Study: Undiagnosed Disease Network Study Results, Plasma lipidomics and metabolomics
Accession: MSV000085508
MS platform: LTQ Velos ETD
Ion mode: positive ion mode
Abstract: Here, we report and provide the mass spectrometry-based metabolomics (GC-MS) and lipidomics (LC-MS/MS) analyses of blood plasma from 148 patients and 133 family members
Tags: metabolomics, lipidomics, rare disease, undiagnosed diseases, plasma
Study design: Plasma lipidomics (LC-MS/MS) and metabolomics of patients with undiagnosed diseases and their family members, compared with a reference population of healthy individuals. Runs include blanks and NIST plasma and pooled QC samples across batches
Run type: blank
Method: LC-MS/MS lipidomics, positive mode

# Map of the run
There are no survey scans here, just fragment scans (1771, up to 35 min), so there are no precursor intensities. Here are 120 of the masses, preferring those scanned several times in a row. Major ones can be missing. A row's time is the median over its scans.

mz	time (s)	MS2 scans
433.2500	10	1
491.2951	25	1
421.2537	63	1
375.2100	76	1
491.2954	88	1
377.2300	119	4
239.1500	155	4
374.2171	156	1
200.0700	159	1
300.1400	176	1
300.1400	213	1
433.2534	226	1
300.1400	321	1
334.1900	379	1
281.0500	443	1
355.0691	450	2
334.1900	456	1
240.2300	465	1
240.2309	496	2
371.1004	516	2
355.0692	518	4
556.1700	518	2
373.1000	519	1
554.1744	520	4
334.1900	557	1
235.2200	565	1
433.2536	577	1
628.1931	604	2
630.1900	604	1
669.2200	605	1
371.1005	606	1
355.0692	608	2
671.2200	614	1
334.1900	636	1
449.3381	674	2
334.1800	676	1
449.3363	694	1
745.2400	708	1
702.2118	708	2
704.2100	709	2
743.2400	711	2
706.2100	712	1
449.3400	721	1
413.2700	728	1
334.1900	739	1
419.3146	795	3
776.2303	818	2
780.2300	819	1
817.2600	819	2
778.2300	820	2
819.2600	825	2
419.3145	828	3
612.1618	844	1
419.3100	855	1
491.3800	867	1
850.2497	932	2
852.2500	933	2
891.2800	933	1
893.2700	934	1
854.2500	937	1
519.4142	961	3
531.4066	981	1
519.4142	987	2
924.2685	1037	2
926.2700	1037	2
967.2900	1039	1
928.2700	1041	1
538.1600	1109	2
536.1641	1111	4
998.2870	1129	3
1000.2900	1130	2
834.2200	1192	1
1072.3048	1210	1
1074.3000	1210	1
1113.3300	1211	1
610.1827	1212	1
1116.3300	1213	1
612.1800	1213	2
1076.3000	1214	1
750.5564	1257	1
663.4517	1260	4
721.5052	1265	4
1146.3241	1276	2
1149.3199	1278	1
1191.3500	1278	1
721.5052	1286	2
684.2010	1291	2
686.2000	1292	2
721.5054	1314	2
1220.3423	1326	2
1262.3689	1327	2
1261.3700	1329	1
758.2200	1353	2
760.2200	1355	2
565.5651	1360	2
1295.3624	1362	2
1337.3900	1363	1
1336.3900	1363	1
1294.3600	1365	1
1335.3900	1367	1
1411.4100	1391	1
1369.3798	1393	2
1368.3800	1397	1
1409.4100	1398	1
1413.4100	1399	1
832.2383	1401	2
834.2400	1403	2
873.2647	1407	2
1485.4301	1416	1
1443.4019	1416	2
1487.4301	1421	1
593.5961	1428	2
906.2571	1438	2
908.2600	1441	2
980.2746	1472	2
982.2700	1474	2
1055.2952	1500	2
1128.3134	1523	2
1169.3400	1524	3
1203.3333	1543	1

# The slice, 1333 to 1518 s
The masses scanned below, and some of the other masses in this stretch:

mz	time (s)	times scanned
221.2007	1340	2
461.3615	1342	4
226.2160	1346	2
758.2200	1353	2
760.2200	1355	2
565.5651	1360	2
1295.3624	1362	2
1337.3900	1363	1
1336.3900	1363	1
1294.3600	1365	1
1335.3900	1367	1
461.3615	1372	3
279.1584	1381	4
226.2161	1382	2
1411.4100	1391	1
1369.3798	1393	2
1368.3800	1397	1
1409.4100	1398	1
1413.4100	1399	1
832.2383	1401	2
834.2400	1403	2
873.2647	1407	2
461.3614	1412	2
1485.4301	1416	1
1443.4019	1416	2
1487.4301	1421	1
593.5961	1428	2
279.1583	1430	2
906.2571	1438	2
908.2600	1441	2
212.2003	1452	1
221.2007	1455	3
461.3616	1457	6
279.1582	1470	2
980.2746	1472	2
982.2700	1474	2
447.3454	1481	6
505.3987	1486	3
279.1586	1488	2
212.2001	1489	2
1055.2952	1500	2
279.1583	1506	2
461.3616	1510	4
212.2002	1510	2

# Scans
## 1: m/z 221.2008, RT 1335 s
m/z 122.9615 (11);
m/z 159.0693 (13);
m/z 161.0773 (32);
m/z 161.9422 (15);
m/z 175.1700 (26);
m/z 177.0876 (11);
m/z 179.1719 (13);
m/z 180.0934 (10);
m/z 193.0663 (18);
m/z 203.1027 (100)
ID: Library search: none. No formula scored well.

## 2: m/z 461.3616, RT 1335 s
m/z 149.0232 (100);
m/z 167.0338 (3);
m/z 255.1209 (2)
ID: Likely formula C29H48O4 ([M+H]+, ion C29H49O4+). Likely class: Benzene and substituted derivatives.
Ranked candidates for C29H48O4 [M+H]+: 1-O-decyl 2-O-undecyl benzene-1,2-dicarboxylate, CCCCCCCCCCCOC(=O)c1ccccc1C(=O)OCCCCCCCCCC 0.23; 2-henicosoxycarbonylbenzoic acid, CCCCCCCCCCCCCCCCCCCCCOC(=O)c1ccccc1C(=O)O 0.11; none of these 0.66
Fragment ions: 149.0232 C8H5O3+

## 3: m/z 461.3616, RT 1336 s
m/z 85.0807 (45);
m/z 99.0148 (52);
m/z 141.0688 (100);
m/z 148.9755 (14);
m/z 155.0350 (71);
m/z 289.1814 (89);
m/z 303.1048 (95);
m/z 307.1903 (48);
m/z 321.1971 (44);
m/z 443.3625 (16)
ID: Likely formula C29H48O4 ([M+H]+, ion C29H49O4+). Likely class: Benzene and substituted derivatives. A better scan would help confirm this.
Ranked candidates for C29H48O4 [M+H]+: 1-O-decyl 2-O-undecyl benzene-1,2-dicarboxylate, CCCCCCCCCCCOC(=O)c1ccccc1C(=O)OCCCCCCCCCC 0.21; 2-henicosoxycarbonylbenzoic acid, CCCCCCCCCCCCCCCCCCCCCOC(=O)c1ccccc1C(=O)O 0.10; none of these 0.69
Fragment ions: 141.0688 C11H9+; 155.0350 C7H7O4+; 289.1814 C18H25O3+; 307.1903 C18H27O4+

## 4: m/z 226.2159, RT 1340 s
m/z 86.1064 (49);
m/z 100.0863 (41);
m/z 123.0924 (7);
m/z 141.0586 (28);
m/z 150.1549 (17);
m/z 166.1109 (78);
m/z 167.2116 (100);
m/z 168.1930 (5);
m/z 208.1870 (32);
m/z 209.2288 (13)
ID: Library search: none. No formula scored well.

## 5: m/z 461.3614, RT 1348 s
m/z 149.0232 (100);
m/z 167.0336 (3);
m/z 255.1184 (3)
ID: Likely formula C29H48O4 ([M+H]+, ion C29H49O4+). Likely class: Benzene and substituted derivatives.
Ranked candidates for C29H48O4 [M+H]+: 1-O-decyl 2-O-undecyl benzene-1,2-dicarboxylate, CCCCCCCCCCCOC(=O)c1ccccc1C(=O)OCCCCCCCCCC 0.23; 2-henicosoxycarbonylbenzoic acid, CCCCCCCCCCCCCCCCCCCCCOC(=O)c1ccccc1C(=O)O 0.11; none of these 0.66
Fragment ions: 149.0232 C8H5O3+

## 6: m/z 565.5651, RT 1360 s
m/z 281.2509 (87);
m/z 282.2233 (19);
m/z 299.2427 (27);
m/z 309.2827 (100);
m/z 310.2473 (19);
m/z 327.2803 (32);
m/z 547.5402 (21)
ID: Composition C36H73N2O2+; not identified further. A better scan would help confirm this. Some main peaks are unassigned, so the spectrum may be mixed.

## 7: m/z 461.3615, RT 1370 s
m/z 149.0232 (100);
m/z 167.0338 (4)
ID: Likely formula C29H48O4 ([M+H]+, ion C29H49O4+). Likely class: Benzene and substituted derivatives.
Ranked candidates for C29H48O4 [M+H]+: 1-O-decyl 2-O-undecyl benzene-1,2-dicarboxylate, CCCCCCCCCCCOC(=O)c1ccccc1C(=O)OCCCCCCCCCC 0.23; 2-henicosoxycarbonylbenzoic acid, CCCCCCCCCCCCCCCCCCCCCOC(=O)c1ccccc1C(=O)O 0.11; none of these 0.66
Fragment ions: 149.0232 C8H5O3+

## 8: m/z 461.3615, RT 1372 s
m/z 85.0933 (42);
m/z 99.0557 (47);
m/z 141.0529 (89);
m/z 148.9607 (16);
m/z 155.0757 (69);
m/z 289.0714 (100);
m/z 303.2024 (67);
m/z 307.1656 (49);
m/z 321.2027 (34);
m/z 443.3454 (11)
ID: Composition C29H49O4+; not identified further. A better scan would help confirm this. Some main peaks are unassigned, so the spectrum may be mixed.

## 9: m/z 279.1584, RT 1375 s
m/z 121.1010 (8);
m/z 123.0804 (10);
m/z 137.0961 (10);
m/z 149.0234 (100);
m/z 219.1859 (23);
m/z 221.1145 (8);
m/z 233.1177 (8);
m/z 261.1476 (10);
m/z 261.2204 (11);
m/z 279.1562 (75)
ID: Likely formula C16H22O4 ([M+H]+, ion C16H23O4+). Likely class: Benzene and substituted derivatives.
Ranked candidates for C16H22O4 [M+H]+: Dibutyl phthalate, CCCCOC(=O)c1ccccc1C(=O)OCCCC 0.16; Diisobutyl phthalate, CC(C)COC(=O)c1ccccc1C(=O)OCC(C)C 0.05; Octyl hydrogen phthalate, CCCCCCCCOC(=O)c1ccccc1C(=O)O 0.04; none of these 0.75
Fragment ions: 121.1010 C9H13+; 123.0804 C8H11O+; 137.0961 C9H13O+; 149.0234 C8H5O3+; 233.1177 C14H17O3+; 261.1476 C16H21O3+; 279.1562 C16H23O4+ (precursor)

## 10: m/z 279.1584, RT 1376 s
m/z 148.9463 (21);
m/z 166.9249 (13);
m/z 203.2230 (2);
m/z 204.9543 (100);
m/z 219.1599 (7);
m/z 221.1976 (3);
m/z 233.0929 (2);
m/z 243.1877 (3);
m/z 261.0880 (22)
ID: Composition C16H23O4+; not identified further. A better scan would help confirm this. Some main peaks are unassigned, so the spectrum may be mixed.

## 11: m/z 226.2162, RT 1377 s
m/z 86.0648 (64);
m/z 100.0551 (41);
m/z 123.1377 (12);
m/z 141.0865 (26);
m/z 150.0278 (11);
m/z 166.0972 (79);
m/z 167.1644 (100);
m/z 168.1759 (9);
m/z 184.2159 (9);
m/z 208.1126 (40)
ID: Tentative composition C14H28NO+. Some main peaks are unassigned, so the spectrum may be mixed.

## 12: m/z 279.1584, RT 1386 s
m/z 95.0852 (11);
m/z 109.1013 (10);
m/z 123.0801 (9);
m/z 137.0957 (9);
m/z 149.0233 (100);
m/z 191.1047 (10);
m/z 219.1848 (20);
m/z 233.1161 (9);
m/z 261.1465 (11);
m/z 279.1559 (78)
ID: Likely formula C16H22O4 ([M+H]+, ion C16H23O4+). Likely class: Benzene and substituted derivatives.
Ranked candidates for C16H22O4 [M+H]+: Dibutyl phthalate, CCCCOC(=O)c1ccccc1C(=O)OCCCC 0.16; Octyl hydrogen phthalate, CCCCCCCCOC(=O)c1ccccc1C(=O)O 0.11; MEHP, CCCCC(CC)COC(=O)c1ccccc1C(=O)O 0.05; Diisobutyl phthalate, CC(C)COC(=O)c1ccccc1C(=O)OCC(C)C 0.03; none of these 0.65
Fragment ions: 95.0852 C7H11+; 109.1013 C8H13+; 123.0801 C8H11O+; 137.0957 C9H13O+; 149.0233 C8H5O3+; 233.1161 C14H17O3+; 261.1465 C16H21O3+; 279.1559 C16H23O4+ (precursor)

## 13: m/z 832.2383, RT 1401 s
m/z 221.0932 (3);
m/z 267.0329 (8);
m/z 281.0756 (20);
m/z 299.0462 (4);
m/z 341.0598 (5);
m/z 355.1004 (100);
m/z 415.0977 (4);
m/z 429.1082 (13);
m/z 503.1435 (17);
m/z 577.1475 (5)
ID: Likely siloxane background ion. A better scan would help confirm this.

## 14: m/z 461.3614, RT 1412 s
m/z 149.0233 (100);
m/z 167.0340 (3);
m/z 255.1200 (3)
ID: Likely formula C29H48O4 ([M+H]+, ion C29H49O4+). Likely class: Benzene and substituted derivatives.
Ranked candidates for C29H48O4 [M+H]+: 1-O-decyl 2-O-undecyl benzene-1,2-dicarboxylate, CCCCCCCCCCCOC(=O)c1ccccc1C(=O)OCCCCCCCCCC 0.23; 2-henicosoxycarbonylbenzoic acid, CCCCCCCCCCCCCCCCCCCCCOC(=O)c1ccccc1C(=O)O 0.11; none of these 0.66
Fragment ions: 149.0233 C8H5O3+

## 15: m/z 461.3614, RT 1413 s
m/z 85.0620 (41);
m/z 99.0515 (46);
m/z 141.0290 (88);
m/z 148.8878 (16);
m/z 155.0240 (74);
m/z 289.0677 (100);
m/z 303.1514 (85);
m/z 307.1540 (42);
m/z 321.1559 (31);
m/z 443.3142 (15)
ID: Composition C29H49O4+; not identified further. A better scan would help confirm this. Some main peaks are unassigned, so the spectrum may be mixed.

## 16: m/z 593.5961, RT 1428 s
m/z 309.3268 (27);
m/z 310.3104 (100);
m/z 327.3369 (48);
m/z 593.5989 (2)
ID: Likely CCCCCCCCCCCCCCCCCC(=O)NCCNC(=O)CCCCCCCCCCCCCCCCC or a close isomer (C38H76N2O2, [M+H]+). Likely class: Fatty Acyls.
Fragment ions: 309.3268 C20H41N2+; 310.3104 C20H40NO+; 327.3369 C20H43N2O+; 593.5989 C38H77N2O2+ (precursor)

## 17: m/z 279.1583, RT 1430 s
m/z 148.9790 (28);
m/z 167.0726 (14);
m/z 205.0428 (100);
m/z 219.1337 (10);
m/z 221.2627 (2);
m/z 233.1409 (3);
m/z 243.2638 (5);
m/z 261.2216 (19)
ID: Composition C16H23O4+; not identified further. A better scan would help confirm this. Some main peaks are unassigned, so the spectrum may be mixed.

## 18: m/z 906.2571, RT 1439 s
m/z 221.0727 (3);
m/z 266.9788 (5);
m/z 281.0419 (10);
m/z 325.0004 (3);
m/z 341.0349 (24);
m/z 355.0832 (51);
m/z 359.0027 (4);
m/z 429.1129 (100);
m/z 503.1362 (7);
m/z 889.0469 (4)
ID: Likely siloxane background ion. A better scan would help confirm this.

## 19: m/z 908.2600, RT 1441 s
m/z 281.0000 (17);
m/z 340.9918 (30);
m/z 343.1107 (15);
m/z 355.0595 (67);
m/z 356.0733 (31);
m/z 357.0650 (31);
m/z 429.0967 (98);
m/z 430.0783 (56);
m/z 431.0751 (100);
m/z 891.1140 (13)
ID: Likely siloxane background ion. A better scan would help confirm this.

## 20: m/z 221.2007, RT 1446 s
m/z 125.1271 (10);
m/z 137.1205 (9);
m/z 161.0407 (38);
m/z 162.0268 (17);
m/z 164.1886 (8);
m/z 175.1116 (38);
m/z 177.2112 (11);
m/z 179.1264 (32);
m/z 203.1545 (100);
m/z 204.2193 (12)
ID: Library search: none. No formula scored well. Mass differences fit CO2 to 177.2112.

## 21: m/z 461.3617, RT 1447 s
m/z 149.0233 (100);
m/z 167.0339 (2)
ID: Likely formula C29H48O4 ([M+H]+, ion C29H49O4+). Likely class: Benzene and substituted derivatives.
Ranked candidates for C29H48O4 [M+H]+: 1-O-decyl 2-O-undecyl benzene-1,2-dicarboxylate, CCCCCCCCCCCOC(=O)c1ccccc1C(=O)OCCCCCCCCCC 0.23; 2-henicosoxycarbonylbenzoic acid, CCCCCCCCCCCCCCCCCCCCCOC(=O)c1ccccc1C(=O)O 0.11; none of these 0.66
Fragment ions: 149.0233 C8H5O3+

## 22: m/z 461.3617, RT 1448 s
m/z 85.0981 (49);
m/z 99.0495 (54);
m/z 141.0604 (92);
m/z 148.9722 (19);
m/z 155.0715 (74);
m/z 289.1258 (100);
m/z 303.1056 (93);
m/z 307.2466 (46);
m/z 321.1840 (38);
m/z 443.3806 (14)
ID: Composition C29H49O4+; not identified further. A better scan would help confirm this. Some main peaks are unassigned, so the spectrum may be mixed.

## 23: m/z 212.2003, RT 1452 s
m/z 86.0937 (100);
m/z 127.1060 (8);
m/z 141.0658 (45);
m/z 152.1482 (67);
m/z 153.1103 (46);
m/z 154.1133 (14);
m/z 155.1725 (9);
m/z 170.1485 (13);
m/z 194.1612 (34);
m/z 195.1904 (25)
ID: Tentative composition C13H26NO+. Some main peaks are unassigned, so the spectrum may be mixed.

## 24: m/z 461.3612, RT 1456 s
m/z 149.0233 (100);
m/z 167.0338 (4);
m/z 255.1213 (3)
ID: Likely formula C29H48O4 ([M+H]+, ion C29H49O4+). Likely class: Benzene and substituted derivatives.
Ranked candidates for C29H48O4 [M+H]+: 1-O-decyl 2-O-undecyl benzene-1,2-dicarboxylate, CCCCCCCCCCCOC(=O)c1ccccc1C(=O)OCCCCCCCCCC 0.23; 2-henicosoxycarbonylbenzoic acid, CCCCCCCCCCCCCCCCCCCCCOC(=O)c1ccccc1C(=O)O 0.11; none of these 0.66
Fragment ions: 149.0233 C8H5O3+; 167.0338 C8H7O4+

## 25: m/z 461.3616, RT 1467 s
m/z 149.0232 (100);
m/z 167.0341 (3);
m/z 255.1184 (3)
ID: Likely formula C29H48O4 ([M+H]+, ion C29H49O4+). Likely class: Benzene and substituted derivatives.
Ranked candidates for C29H48O4 [M+H]+: 1-O-decyl 2-O-undecyl benzene-1,2-dicarboxylate, CCCCCCCCCCCOC(=O)c1ccccc1C(=O)OCCCCCCCCCC 0.23; 2-henicosoxycarbonylbenzoic acid, CCCCCCCCCCCCCCCCCCCCCOC(=O)c1ccccc1C(=O)O 0.11; none of these 0.66
Fragment ions: 149.0232 C8H5O3+

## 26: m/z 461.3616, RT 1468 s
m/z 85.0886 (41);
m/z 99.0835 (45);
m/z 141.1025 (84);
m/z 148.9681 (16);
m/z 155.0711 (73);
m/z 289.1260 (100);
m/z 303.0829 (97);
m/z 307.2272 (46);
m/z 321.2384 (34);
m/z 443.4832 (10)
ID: Composition C29H49O4+; not identified further. A better scan would help confirm this. Some main peaks are unassigned, so the spectrum may be mixed.

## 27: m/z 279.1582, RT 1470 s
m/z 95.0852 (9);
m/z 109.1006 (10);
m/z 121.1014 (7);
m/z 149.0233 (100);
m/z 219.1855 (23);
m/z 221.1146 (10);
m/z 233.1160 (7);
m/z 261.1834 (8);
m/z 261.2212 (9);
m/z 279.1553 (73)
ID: Likely formula C16H22O4 ([M+H]+, ion C16H23O4+). Likely class: Benzene and substituted derivatives.
Fragment ions: 95.0852 C7H11+; 109.1006 C8H13+; 121.1014 C9H13+; 149.0233 C8H5O3+; 233.1160 C14H17O3+

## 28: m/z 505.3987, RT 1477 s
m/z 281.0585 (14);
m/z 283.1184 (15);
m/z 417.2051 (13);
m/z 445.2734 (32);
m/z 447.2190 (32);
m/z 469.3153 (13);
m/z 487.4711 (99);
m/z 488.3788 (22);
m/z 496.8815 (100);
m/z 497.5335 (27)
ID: Tentative composition C30H53N2O4+. A better scan would help confirm this. Some main peaks are unassigned, so the spectrum may be mixed.

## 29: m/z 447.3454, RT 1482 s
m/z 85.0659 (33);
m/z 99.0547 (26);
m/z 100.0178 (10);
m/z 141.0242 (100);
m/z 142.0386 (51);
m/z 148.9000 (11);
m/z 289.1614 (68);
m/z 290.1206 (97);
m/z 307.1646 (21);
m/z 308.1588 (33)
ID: Tentative composition C28H47O4+. A better scan would help confirm this. Some main peaks are unassigned, so the spectrum may be mixed.

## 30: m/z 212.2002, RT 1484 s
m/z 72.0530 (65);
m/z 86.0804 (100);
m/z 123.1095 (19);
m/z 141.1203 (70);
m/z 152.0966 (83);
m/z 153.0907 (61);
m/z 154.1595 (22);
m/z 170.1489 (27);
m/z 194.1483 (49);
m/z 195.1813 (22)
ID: Tentative composition C13H26NO+. Some main peaks are unassigned, so the spectrum may be mixed.

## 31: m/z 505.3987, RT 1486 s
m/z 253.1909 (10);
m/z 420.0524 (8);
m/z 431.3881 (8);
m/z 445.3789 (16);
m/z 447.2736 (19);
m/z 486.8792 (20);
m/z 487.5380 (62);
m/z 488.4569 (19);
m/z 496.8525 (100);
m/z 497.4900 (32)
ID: Tentative composition C30H53N2O4+. A better scan would help confirm this. Some main peaks are unassigned, so the spectrum may be mixed.

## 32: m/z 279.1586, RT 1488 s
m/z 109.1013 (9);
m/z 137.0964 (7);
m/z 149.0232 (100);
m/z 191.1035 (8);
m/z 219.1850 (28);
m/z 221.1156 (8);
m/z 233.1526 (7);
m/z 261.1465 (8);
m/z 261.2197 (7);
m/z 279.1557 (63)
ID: Likely formula C16H22O4 ([M+H]+, ion C16H23O4+). Likely class: Benzene and substituted derivatives.
Fragment ions: 109.1013 C8H13+; 137.0964 C9H13O+; 149.0232 C8H5O3+; 221.1156 C13H17O3+; 233.1526 C15H21O2+; 261.1465 C16H21O3+; 279.1557 C16H23O4+ (precursor)

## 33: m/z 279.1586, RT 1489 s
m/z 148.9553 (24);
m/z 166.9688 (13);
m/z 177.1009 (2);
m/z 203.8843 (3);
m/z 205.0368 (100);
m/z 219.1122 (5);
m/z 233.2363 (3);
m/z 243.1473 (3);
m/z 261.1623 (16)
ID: Composition C16H23O4+; not identified further. A better scan would help confirm this. Some main peaks are unassigned, so the spectrum may be mixed.

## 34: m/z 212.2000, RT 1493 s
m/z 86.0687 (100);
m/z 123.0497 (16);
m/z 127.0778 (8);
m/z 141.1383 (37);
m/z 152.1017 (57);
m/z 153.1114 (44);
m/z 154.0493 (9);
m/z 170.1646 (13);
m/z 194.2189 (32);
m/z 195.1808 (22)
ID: Tentative composition C13H26NO+. A better scan would help confirm this. Some main peaks are unassigned, so the spectrum may be mixed.

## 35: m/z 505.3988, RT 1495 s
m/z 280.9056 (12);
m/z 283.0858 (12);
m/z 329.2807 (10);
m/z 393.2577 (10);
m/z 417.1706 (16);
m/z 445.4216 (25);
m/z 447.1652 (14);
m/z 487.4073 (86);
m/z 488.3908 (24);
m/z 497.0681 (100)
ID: Tentative composition C30H53N2O4+. A better scan would help confirm this. Some main peaks are unassigned, so the spectrum may be mixed.

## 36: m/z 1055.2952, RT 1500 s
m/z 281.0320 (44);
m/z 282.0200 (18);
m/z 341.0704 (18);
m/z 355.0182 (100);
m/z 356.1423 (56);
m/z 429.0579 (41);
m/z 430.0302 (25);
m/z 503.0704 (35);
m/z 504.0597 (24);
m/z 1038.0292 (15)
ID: Likely siloxane background ion. A better scan would help confirm this.

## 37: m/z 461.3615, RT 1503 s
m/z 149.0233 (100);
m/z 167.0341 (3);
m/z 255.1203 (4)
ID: Likely formula C29H48O4 ([M+H]+, ion C29H49O4+). Likely class: Benzene and substituted derivatives.
Ranked candidates for C29H48O4 [M+H]+: 1-O-decyl 2-O-undecyl benzene-1,2-dicarboxylate, CCCCCCCCCCCOC(=O)c1ccccc1C(=O)OCCCCCCCCCC 0.23; 2-henicosoxycarbonylbenzoic acid, CCCCCCCCCCCCCCCCCCCCCOC(=O)c1ccccc1C(=O)O 0.11; none of these 0.66
Fragment ions: 149.0233 C8H5O3+

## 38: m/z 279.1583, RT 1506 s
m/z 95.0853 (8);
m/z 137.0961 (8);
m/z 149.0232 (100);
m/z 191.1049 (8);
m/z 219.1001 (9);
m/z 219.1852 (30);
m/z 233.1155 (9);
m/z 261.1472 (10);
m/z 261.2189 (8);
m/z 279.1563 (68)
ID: Likely formula C16H22O4 ([M+H]+, ion C16H23O4+). Likely class: Benzene and substituted derivatives.
Fragment ions: 95.0853 C7H11+; 137.0961 C9H13O+; 149.0232 C8H5O3+; 219.1001 C13H15O3+; 233.1155 C14H17O3+; 261.1472 C16H21O3+; 279.1563 C16H23O4+ (precursor)

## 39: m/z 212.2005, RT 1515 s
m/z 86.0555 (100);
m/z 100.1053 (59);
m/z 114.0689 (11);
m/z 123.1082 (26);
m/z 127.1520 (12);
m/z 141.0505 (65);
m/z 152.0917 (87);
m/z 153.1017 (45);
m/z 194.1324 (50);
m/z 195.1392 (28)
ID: Tentative composition C13H26NO+. Some main peaks are unassigned, so the spectrum may be mixed.

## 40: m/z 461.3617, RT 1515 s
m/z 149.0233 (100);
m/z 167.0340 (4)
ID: Likely formula C29H48O4 ([M+H]+, ion C29H49O4+). Likely class: Benzene and substituted derivatives.
Ranked candidates for C29H48O4 [M+H]+: 1-O-decyl 2-O-undecyl benzene-1,2-dicarboxylate, CCCCCCCCCCCOC(=O)c1ccccc1C(=O)OCCCCCCCCCC 0.23; 2-henicosoxycarbonylbenzoic acid, CCCCCCCCCCCCCCCCCCCCCOC(=O)c1ccccc1C(=O)O 0.11; none of these 0.66
Fragment ions: 149.0233 C8H5O3+

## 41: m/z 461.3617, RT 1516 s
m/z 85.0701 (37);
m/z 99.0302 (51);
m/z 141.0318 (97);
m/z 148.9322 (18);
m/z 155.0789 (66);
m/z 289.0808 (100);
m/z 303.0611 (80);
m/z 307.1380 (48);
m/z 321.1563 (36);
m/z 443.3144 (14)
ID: Composition C29H49O4+; not identified further. A better scan would help confirm this. Some main peaks are unassigned, so the spectrum may be mixed.

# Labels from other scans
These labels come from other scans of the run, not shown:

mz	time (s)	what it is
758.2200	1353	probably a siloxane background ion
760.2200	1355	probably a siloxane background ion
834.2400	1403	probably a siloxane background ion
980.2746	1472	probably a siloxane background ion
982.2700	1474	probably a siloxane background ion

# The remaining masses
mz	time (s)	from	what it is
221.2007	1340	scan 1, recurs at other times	unknown (perhaps background, or a peak's tail)
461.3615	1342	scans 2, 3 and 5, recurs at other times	probably C29H48O4 [M+H]+ (perhaps background, or a peak's tail)
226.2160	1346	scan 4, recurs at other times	unknown (perhaps background, or a peak's tail)
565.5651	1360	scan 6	probably C36H73N2O2+ (the spectrum may be mixed)
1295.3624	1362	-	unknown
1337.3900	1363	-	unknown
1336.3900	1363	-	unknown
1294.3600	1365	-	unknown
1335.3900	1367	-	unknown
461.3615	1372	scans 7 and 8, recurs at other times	probably C29H48O4 [M+H]+ (perhaps background, or a peak's tail)
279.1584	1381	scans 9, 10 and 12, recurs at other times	probably C16H22O4 [M+H]+ (perhaps background, or a peak's tail)
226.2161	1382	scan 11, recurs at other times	tentatively C14H28NO+ (the spectrum may be mixed) (perhaps background, or a peak's tail)
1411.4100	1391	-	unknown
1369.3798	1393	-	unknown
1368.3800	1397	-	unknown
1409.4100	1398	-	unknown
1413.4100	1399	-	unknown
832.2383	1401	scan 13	probably a siloxane background ion
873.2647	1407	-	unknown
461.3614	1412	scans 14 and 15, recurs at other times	probably C29H48O4 [M+H]+ (perhaps background, or a peak's tail)
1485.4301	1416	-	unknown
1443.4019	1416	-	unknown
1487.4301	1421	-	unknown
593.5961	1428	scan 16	likely CCCCCCCCCCCCCCCCCC(=O)NCCNC(=O)CCCCCCCCCCCCCCCCC or an isomer, C38H76N2O2 [M+H]+, usually a lab contaminant
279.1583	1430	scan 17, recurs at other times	probably C16H23O4+ (the spectrum may be mixed) (perhaps background, or a peak's tail)
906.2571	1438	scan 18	probably a siloxane background ion
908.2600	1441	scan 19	probably a siloxane background ion
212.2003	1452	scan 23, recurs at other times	tentatively C13H26NO+ (the spectrum may be mixed) (perhaps background, or a peak's tail)
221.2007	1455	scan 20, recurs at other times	unknown (perhaps background, or a peak's tail)
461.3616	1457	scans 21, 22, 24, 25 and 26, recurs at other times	probably C29H48O4 [M+H]+ (perhaps background, or a peak's tail)
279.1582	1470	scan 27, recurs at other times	probably C16H22O4 [M+H]+ (perhaps background, or a peak's tail)
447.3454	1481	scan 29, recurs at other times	tentatively C28H47O4+ (the spectrum may be mixed) (perhaps background, or a peak's tail)
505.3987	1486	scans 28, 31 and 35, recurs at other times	tentatively C30H53N2O4+ (the spectrum may be mixed) (perhaps background, or a peak's tail)
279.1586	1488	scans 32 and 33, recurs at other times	probably C16H22O4 [M+H]+ (perhaps background, or a peak's tail)
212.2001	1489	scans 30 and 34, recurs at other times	tentatively C13H26NO+ (the spectrum may be mixed) (perhaps background, or a peak's tail)
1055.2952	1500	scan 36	probably a siloxane background ion
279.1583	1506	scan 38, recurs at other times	probably C16H22O4 [M+H]+ (perhaps background, or a peak's tail)
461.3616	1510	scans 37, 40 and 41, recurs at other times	probably C29H48O4 [M+H]+ (perhaps background, or a peak's tail)
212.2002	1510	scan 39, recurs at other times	tentatively C13H26NO+ (the spectrum may be mixed) (perhaps background, or a peak's tail)